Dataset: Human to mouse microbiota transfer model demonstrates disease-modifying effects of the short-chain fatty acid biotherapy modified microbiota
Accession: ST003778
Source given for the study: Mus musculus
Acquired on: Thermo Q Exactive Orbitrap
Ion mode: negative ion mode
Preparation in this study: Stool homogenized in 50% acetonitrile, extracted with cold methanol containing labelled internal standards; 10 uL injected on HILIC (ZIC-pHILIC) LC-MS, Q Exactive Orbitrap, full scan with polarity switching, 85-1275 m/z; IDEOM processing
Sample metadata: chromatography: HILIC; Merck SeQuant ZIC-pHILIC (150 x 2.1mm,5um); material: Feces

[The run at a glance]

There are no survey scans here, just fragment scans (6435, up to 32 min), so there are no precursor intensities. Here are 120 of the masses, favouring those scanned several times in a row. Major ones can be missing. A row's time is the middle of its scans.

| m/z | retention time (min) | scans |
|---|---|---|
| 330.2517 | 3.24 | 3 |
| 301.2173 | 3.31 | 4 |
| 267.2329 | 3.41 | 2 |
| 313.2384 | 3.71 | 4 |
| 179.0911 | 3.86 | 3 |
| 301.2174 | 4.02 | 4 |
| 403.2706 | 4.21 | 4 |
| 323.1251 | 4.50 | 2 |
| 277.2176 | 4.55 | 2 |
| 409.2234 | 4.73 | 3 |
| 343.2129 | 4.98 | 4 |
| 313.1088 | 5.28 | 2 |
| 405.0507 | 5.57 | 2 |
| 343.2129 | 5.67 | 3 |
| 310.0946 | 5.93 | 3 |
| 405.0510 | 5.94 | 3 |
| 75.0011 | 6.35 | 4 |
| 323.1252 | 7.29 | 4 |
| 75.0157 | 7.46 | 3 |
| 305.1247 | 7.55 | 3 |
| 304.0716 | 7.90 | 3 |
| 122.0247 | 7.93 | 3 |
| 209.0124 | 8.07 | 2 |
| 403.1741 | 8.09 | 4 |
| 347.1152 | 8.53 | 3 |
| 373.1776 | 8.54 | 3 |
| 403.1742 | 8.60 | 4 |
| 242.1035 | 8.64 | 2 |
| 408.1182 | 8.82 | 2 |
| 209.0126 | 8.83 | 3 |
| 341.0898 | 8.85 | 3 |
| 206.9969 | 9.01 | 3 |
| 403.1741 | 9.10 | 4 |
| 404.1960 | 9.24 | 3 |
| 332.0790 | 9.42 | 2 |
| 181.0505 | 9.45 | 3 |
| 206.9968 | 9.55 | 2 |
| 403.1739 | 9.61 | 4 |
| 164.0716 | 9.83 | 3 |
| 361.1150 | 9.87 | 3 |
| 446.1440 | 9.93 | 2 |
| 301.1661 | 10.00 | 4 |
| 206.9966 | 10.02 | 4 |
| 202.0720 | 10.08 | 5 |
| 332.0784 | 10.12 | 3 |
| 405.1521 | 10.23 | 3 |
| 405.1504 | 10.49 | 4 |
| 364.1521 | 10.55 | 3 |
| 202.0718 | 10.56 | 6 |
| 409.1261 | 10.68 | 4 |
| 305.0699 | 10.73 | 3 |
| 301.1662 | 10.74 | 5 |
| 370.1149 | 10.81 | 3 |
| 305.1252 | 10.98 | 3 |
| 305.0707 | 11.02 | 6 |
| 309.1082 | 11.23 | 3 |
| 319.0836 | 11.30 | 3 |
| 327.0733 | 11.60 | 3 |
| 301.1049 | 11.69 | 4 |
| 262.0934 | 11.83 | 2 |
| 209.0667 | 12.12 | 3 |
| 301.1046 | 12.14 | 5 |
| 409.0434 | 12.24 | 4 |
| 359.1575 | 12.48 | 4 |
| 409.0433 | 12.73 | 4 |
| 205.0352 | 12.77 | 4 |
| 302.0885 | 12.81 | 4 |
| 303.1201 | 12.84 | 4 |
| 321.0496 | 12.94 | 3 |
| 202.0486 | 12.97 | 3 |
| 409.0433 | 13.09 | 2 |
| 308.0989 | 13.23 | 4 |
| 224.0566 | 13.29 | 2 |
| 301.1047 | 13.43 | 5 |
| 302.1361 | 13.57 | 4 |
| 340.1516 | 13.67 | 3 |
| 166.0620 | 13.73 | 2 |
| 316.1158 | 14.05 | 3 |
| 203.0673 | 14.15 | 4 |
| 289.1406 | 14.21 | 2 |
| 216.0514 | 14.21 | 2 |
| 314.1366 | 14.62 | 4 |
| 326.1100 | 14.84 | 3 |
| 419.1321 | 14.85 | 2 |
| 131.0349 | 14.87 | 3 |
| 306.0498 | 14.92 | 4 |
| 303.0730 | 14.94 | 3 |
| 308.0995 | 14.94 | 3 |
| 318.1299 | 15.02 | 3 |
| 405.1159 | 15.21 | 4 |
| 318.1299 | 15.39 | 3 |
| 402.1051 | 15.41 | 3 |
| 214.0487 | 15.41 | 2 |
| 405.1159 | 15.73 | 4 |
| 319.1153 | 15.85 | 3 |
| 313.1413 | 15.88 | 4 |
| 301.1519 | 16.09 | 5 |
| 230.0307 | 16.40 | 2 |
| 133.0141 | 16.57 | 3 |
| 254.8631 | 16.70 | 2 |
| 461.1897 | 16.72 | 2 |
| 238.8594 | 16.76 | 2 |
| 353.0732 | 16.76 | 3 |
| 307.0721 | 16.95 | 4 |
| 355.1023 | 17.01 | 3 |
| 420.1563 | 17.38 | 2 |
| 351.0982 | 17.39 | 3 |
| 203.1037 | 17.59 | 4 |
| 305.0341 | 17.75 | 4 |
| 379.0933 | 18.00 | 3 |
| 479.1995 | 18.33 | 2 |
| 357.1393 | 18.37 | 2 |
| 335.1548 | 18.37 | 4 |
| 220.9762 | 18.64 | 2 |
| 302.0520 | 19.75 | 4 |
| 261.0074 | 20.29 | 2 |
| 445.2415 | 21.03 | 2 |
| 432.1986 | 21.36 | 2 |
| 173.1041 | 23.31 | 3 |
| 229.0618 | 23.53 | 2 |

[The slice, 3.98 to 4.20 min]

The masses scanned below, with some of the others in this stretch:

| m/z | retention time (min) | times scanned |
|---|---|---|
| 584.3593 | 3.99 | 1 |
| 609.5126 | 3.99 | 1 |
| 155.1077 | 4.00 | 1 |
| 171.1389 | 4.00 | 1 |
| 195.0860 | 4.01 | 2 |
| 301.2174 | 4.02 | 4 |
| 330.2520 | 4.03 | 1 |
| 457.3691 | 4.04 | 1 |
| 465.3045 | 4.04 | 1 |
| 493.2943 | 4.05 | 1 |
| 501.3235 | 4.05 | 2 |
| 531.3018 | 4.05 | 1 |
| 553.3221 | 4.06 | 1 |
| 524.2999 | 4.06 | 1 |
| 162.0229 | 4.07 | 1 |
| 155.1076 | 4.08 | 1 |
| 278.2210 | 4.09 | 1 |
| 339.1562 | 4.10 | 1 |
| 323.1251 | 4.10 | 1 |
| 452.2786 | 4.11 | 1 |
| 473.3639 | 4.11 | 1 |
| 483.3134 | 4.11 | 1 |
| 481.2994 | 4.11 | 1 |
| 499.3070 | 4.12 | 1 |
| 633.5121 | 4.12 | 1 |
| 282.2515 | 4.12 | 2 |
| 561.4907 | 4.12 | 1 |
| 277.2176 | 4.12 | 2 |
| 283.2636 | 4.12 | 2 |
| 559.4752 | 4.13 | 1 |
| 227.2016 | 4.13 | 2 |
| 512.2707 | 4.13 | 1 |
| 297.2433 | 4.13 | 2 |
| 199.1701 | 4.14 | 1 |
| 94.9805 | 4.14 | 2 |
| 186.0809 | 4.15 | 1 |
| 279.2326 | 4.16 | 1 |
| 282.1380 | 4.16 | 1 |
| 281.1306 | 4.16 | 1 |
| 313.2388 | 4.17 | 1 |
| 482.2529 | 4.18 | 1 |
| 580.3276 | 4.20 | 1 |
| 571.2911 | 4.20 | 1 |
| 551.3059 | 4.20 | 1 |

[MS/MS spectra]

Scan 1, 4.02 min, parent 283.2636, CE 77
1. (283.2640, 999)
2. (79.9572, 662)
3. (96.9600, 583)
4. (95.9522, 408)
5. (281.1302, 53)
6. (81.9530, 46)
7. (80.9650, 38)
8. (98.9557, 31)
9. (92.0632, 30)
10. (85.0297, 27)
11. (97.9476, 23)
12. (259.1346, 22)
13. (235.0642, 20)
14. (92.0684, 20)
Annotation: Ion formula probably C18H35O2-. The spectrum may be mixed.

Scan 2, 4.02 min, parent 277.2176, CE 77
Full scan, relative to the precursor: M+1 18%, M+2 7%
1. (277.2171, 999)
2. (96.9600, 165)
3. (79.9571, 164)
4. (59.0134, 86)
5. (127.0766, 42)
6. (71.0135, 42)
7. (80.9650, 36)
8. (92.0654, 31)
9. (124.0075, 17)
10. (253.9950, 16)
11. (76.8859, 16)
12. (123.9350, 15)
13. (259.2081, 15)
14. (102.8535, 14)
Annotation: C18H29O2-; most likely C18H30O2 as [M-H]-. No structure assigned.

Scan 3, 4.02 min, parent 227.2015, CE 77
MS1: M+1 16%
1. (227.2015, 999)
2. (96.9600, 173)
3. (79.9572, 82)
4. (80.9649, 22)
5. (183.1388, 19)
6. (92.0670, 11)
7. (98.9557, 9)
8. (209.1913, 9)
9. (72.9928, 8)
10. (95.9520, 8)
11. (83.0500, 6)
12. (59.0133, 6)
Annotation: C14H27O2-; most likely C14H28O2 as [M-H]-. No structure assigned.

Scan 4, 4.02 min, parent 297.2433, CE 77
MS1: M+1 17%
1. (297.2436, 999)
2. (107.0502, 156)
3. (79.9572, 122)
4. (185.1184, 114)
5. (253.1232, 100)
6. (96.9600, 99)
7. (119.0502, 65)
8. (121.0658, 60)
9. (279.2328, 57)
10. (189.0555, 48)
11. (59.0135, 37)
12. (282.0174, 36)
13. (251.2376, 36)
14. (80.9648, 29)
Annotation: Ion formula C18H33O3-; adduct and structure open.

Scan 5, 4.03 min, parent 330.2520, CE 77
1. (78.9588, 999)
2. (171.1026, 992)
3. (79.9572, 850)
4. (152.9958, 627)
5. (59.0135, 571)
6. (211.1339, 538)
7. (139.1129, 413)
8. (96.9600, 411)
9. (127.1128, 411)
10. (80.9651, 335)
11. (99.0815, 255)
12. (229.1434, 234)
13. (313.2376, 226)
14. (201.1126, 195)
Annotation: Low-mass fragments fit 139.1129 C9H15O-, 127.1128 C8H15O-, 99.0815 C6H11O-, 59.0135 C2H3O2-. No formula scored well. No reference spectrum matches.

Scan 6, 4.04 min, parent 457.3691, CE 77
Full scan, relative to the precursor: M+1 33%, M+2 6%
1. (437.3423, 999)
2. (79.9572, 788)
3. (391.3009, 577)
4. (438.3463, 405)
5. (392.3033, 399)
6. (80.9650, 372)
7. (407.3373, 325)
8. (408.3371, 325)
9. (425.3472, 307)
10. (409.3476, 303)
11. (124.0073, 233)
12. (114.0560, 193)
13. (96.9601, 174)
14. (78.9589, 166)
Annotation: Ion formula C30H49O3-; adduct and structure open.

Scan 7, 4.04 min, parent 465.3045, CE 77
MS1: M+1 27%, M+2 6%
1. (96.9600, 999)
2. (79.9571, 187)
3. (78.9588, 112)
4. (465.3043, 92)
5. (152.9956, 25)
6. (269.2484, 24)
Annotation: [M-H]- of C27H46O4S; probably cholesterol sulfate, CC(C)CCCC(C)C1CCC2C3CC=C4CC(OS(=O)(=O)O)CCC4(C)C3CCC12C or a near isomer. (p = 0.81). Likely class: Steroids and steroid derivatives.
Possible structures for C27H46O4S [M-H]- (probability): cholesterol sulfate, CC(C)CCCC(C)C1CCC2C3CC=C4CC(OS(=O)(=O)O)CCC4(C)C3CCC12C (0.50); CC(CCC(C)(C)C)C1CCC2C3CC=C4CC(OS(=O)(=O)O)CCC4(C)C3CCC12C (0.04); CCC(C)CCC(C)C1CCC2C3CC=C4CC(OS(=O)(=O)O)CCC4(C)C3CCC12C (in silico) (0.03); something else (0.43)
Annotated peaks: 465.3043 = C27H45O4S- (precursor); 96.9600 = HO4S-

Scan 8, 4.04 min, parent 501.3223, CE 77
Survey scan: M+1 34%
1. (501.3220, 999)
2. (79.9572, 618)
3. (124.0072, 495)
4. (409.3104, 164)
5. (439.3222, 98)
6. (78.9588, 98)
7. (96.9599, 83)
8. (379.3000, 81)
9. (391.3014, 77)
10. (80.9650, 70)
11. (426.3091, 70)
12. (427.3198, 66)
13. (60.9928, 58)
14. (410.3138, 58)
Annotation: Ion formula C30H45O6-; adduct and structure open.

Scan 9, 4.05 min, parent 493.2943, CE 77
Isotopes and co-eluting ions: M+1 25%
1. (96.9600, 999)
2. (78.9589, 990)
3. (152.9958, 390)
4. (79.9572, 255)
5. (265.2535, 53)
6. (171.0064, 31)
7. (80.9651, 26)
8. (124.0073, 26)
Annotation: Ion formula C24H46O8P-; adduct and structure open. (p = 0.99). Likely class: Glycerophospholipids.
Annotated peaks: 265.2535 = C18H33O-; 152.9958 = C3H6O5P-; 78.9589 = O3P-

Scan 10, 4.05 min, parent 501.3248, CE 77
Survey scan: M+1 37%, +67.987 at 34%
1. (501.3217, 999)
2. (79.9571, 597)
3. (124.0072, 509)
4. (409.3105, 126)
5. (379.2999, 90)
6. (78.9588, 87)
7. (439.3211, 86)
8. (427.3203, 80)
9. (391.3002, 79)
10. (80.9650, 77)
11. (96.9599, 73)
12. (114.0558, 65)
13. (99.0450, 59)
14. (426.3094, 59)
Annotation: Ion formula C30H45O6-; adduct and structure open.

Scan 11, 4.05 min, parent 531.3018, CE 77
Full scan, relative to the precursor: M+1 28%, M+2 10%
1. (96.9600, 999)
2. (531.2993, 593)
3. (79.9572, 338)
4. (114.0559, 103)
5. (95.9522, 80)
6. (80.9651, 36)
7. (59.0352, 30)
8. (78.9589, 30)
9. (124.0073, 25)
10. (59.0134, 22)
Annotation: C27H47O8S-; most likely C27H48O8S as [M-H]-. No structure assigned. (p = 0.94). Likely class: Steroids and steroid derivatives.
Possible structures for C27H48O8S [M-H]- (probability): CC(C)C(O)CCC(C)C1CC(OS(=O)(=O)O)C2C3CC(O)C4(O)CC(O)CCC4(C)C3CCC12C (0.07); 5b-Cyprinol sulfate, CC(CCCC(CO)COS(=O)(=O)O)C1CCC2C3C(O)CC4CC(O)CCC4(C)C3CC(O)C12C (0.07); CC(C)CCCC(C)C1C(OS(=O)(=O)O)C(O)C2C3CC(O)C4(O)CC(O)CCC4(C)C3CCC21C (0.05); CC(CCCC(CO)COS(=O)(=O)O)C1CCC2C3C(O)CC4CC(O)CCC4(C)C3C(O)CC12C (0.03); something else (0.78)
Annotated peaks: 531.2993 = C27H47O8S- (precursor); 96.9600 = HO4S-

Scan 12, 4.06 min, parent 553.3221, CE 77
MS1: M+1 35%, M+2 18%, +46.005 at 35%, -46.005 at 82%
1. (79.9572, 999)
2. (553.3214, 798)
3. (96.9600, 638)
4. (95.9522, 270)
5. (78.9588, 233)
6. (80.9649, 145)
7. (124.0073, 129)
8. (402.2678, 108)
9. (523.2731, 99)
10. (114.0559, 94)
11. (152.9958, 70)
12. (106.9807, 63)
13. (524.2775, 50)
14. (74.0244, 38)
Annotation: Ion formula probably C30H49O7S-. Another ion of the same compound would help confirm this. (p = 0.73).
Annotated peaks: 553.3214 = C30H49O7S- (precursor); 523.2731 = C28H43O7S- (loss of C2H6); 106.9807 = C2H3O3S-; 96.9600 = HO4S-; 80.9649 = HO3S-

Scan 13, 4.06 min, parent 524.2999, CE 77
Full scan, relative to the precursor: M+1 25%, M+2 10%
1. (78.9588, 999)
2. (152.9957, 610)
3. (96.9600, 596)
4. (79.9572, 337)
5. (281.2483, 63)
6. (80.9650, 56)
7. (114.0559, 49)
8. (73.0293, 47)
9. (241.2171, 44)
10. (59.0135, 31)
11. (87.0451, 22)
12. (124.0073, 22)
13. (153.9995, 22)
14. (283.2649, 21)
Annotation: A weak lead: LPS 18:0, C24H48NO9P, [M-H]-. (p = 0.61).
Annotated peaks: 281.2483 = C18H33O2-; 241.2171 = C15H29O2-; 152.9957 = C3H6O5P-; 114.0559 = C5H8NO2-; 78.9588 = O3P-; 73.0293 = C3H5O2-

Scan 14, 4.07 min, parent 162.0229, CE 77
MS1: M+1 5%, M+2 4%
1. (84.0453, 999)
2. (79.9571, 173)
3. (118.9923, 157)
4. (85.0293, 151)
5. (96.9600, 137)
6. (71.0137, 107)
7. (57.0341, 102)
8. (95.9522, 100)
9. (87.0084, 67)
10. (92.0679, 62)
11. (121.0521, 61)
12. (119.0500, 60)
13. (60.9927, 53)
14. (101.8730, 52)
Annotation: Best formula C5H9NO3S as [M-H]-; not identified further.
Annotated peaks: 87.0084 = C3H3O3- (loss of C2H5NS); 85.0293 = C4H5O2- (loss of CH3NOS); 84.0453 = C4H6NO- (loss of CH2O2S); 71.0137 = C3H3O2- (loss of C2H5NOS); 60.9927 = CHO3-; 57.0341 = C3H5O-

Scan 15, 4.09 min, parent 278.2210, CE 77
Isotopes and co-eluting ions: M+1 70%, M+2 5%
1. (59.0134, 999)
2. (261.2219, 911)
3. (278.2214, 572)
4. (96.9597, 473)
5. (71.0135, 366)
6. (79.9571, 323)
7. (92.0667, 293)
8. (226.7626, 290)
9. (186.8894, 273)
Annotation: Ion formula probably C18H29O2-. The selected precursor is its M+1 isotope peak.

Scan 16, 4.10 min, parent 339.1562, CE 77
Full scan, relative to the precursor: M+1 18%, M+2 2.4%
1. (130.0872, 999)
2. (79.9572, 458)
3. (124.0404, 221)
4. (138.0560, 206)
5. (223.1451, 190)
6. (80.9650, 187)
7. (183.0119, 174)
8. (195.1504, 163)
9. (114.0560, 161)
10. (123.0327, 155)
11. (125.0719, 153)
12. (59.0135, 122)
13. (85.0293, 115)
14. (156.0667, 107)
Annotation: Low-mass fragments fit 156.0667 C7H10NO3-, 138.0560 C7H8NO2-, 130.0872 C6H12NO2-, 125.0719 C6H9N2O-, 124.0404 C6H6NO2-, 114.0560 C5H8NO2-, 85.0293 C4H5O2-, 59.0135 C2H3O2-. No formula scored well. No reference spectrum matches.

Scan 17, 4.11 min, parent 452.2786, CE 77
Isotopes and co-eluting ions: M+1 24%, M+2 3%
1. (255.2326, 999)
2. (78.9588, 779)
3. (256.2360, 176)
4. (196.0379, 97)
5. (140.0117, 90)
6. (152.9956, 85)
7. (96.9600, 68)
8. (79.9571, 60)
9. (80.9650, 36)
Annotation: Fragments are those of a lysophosphatidylethanolamine. Mass fits LPE 16:0, C21H44NO7P, as [M-H]-.
Annotated peaks: 255.2326 = C16H31O2-; 196.0379 = C5H11NO5P-; 152.9956 = C3H6O5P-; 140.0117 = C2H7NO4P-; 78.9588 = O3P-

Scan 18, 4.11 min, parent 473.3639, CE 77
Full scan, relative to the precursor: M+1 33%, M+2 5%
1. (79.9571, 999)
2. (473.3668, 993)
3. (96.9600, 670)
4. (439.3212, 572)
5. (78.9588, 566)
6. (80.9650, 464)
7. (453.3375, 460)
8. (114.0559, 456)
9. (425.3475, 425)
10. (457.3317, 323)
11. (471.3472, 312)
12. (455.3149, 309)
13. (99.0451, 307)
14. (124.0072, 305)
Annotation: Low-mass fragments fit 114.0559 C5H8NO2-, 99.0451 C5H7O2-. No formula scored well. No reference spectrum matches.

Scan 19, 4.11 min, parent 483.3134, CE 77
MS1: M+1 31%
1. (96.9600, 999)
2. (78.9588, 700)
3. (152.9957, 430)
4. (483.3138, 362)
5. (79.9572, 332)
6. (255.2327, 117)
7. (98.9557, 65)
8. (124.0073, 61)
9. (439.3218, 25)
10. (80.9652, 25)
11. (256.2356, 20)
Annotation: Ion formula probably C27H47O5S-. Another ion of the same compound would help confirm this. (p = 0.53).
Annotated peaks: 483.3138 = C27H47O5S- (precursor); 255.2327 = C16H31O2-; 96.9600 = HO4S-

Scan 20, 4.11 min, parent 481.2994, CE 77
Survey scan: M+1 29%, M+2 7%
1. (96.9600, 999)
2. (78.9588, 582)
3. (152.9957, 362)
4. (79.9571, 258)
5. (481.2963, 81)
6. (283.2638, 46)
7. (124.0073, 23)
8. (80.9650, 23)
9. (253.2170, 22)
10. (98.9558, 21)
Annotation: Ion formula probably C27H45O5S-. The call may need more than this one scan. (p = 0.81).
Possible structures for C27H46O5S [M-H]- (probability): larsucosterol, CC(CCCC(C)(C)O)C1CCC2C3CC=C4CC(OS(=O)(=O)O)CCC4(C)C3CCC12C (0.31); hydroxycholesterol 3-sulfate, CC(C)C(O)CCC(C)C1CCC2C3CC=C4CC(OS(=O)(=O)O)CCC4(C)C3CCC12C (0.04); CC(C)CCCC(C)C1CCC2C3CC4OC45CC(OS(=O)(=O)O)CCC5(C)C3CCC12C (0.04); hydroxycholesterol 24-sulfate, CC(C)C(CCC(C)C1CCC2C3CC=C4CC(O)CCC4(C)C3CCC12C)OS(=O)(=O)O (0.03); something else (0.58)
Annotated peaks: 481.2963 = C27H45O5S- (precursor); 283.2638 = C18H35O2-; 96.9600 = HO4S-

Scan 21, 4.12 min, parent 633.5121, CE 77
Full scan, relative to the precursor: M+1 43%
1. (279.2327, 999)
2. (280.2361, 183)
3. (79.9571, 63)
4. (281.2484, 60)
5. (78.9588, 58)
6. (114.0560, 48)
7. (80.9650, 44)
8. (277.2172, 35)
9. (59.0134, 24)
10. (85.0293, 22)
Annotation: Ion formula probably C39H69O6-. (p = 0.63).
Annotated peaks: 281.2484 = C18H33O2-; 279.2327 = C18H31O2-

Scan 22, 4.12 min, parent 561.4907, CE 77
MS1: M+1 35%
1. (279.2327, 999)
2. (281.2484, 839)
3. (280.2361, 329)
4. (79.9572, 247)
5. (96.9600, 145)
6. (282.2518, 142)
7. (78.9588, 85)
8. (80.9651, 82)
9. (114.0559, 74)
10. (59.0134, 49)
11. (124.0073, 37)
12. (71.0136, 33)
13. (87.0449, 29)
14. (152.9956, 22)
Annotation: Ion formula probably C36H65O4-. (p = 0.82). Likely class: Fatty Acyls.
Annotated peaks: 281.2484 = C18H33O2-; 279.2327 = C18H31O2-; 59.0134 = C2H3O2-

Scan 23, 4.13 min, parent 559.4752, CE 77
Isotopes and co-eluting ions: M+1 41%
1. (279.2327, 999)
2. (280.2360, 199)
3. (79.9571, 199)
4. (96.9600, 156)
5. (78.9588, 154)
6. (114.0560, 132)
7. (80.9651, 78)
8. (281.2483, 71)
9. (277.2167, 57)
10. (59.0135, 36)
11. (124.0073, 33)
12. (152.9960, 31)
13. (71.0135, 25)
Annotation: Ion formula C36H63O4-; adduct and structure open. (p = 0.99). Likely class: Fatty Acyls.
Annotated peaks: 281.2483 = C18H33O2-; 279.2327 = C18H31O2-; 277.2167 = C18H29O2-

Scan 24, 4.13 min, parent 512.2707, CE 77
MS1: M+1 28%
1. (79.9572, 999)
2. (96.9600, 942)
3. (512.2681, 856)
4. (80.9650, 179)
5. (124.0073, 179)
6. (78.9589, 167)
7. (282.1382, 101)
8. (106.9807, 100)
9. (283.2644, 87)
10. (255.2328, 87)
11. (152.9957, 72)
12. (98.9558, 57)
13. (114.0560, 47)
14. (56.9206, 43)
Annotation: C26H42NO7S-; most likely C26H43NO7S as [M-H]-. No structure assigned. (p = 0.78). Likely class: Steroids and steroid derivatives.
Annotated peaks: 512.2681 = C26H42NO7S- (precursor); 283.2644 = C18H35O2-; 282.1382 = C11H24NO5S-; 255.2328 = C16H31O2-; 124.0073 = C2H6NO3S-; 114.0560 = C5H8NO2-; 106.9807 = C2H3O3S-; 96.9600 = HO4S-; 80.9650 = HO3S-

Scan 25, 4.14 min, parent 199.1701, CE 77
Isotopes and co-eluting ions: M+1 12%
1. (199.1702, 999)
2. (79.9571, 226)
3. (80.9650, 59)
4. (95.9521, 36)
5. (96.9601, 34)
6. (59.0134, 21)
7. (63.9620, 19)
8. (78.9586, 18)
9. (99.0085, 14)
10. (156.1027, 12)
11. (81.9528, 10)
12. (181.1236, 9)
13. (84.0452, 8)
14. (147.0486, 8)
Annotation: C12H23O2-; most likely C12H24O2 as [M-H]-. No structure assigned.

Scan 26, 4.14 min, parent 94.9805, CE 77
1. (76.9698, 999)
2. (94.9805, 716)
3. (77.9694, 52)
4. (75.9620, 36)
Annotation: Likely inorganic or metal-containing ion. A better scan would help confirm this. (p = 0.78)

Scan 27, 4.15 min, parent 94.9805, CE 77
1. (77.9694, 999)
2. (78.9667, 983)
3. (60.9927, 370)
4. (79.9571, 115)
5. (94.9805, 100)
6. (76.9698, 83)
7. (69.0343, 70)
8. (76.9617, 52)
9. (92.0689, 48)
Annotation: Likely inorganic or metal-containing ion. (p = 0.80)

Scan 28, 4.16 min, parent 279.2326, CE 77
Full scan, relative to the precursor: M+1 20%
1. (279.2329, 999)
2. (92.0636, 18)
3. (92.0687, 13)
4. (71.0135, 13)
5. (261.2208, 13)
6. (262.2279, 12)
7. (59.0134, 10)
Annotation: C18H31O2-; most likely C18H32O2 as [M-H]-. No structure assigned. (p = 0.94).
Annotated peaks: 279.2329 = C18H31O2- (precursor); 92.0636 = C7H8-•; 71.0135 = C3H3O2-; 59.0134 = C2H3O2-

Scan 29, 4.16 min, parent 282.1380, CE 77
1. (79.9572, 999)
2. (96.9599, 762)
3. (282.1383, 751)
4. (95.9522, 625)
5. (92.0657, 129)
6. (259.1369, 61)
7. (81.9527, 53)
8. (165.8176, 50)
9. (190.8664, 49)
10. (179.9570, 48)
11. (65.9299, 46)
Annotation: Ion formula probably C11H24NO5S-. (p = 0.61) The spectrum may be mixed.
Annotated peaks: 282.1383 = C11H24NO5S- (precursor); 96.9599 = HO4S-

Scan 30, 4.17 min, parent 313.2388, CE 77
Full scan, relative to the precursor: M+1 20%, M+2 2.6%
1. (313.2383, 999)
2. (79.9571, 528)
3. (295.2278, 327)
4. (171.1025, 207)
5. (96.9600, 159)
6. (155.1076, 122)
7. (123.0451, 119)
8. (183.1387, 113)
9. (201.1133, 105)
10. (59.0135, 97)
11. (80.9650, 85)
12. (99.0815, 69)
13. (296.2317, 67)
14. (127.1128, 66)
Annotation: Ion formula C18H33O4-; adduct and structure open. (p = 1.00).
Annotated peaks: 313.2383 = C18H33O4- (precursor); 295.2278 = C18H31O3- (loss of H2O); 201.1133 = C10H17O4-; 183.1387 = C11H19O2-; 171.1025 = C9H15O3-; 155.1076 = C9H15O2-; 127.1128 = C8H15O-; 123.0451 = C7H7O2-; 99.0815 = C6H11O-; 59.0135 = C2H3O2-

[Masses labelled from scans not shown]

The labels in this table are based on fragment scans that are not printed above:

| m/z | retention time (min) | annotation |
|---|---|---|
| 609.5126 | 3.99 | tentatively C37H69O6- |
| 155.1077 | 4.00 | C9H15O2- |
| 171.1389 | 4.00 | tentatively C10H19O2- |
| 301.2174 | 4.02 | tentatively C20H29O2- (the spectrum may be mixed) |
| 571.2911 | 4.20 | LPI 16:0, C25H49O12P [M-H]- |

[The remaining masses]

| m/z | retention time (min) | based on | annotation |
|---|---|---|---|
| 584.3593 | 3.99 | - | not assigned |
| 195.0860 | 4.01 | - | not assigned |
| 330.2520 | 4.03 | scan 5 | not assigned |
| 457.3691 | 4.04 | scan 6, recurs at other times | probably C30H49O3- (perhaps background, or a peak's tail) |
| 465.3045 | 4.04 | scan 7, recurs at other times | likely cholesterol sulfate or an isomer, C27H46O4S [M-H]- (perhaps background, or a peak's tail) |
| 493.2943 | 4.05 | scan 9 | C24H46O8P- |
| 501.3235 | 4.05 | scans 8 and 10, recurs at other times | probably C30H45O6- (perhaps background, or a peak's tail) |
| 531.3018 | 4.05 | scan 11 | probably C27H48O8S [M-H]- |
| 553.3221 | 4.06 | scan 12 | tentatively C30H49O7S- |
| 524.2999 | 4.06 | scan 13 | tentatively LPS 18:0, C24H48NO9P [M-H]- |
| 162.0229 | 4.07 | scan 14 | probably C5H9NO3S [M-H]- |
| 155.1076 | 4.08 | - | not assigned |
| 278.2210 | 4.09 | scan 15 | perhaps an isotope peak of C18H29O2- |
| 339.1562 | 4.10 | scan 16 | not assigned |
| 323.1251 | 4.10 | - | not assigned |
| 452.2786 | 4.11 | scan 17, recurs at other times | LPE 16:0, C21H44NO7P [M-H]- (perhaps background, or a peak's tail) |
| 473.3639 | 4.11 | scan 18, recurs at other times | not assigned (perhaps background, or a peak's tail) |
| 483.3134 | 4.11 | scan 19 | tentatively C27H47O5S- |
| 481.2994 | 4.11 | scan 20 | tentatively C27H45O5S- |
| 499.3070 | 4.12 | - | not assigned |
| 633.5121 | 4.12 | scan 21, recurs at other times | tentatively C39H69O6- (perhaps background, or a peak's tail) |
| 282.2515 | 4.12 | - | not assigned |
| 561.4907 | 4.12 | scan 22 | tentatively C36H65O4- |
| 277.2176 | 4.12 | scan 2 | probably C18H30O2 [M-H]- |
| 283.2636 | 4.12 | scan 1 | tentatively C18H35O2- (the spectrum may be mixed) |
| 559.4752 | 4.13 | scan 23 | C36H63O4- |
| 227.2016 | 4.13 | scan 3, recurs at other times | probably C14H28O2 [M-H]- (perhaps background, or a peak's tail) |
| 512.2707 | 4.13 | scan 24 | probably C26H43NO7S [M-H]- |
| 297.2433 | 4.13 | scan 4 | probably C18H33O3- |
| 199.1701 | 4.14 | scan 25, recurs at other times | probably C12H24O2 [M-H]- (perhaps background, or a peak's tail) |
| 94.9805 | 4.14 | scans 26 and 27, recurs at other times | probably an inorganic or metal-containing ion (perhaps background, or a peak's tail) |
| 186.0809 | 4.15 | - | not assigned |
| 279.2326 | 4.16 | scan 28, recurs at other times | probably C18H32O2 [M-H]- (perhaps background, or a peak's tail) |
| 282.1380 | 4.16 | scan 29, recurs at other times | tentatively C11H24NO5S- (the spectrum may be mixed) (perhaps background, or a peak's tail) |
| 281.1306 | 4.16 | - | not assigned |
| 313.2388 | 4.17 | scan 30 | C18H33O4- |
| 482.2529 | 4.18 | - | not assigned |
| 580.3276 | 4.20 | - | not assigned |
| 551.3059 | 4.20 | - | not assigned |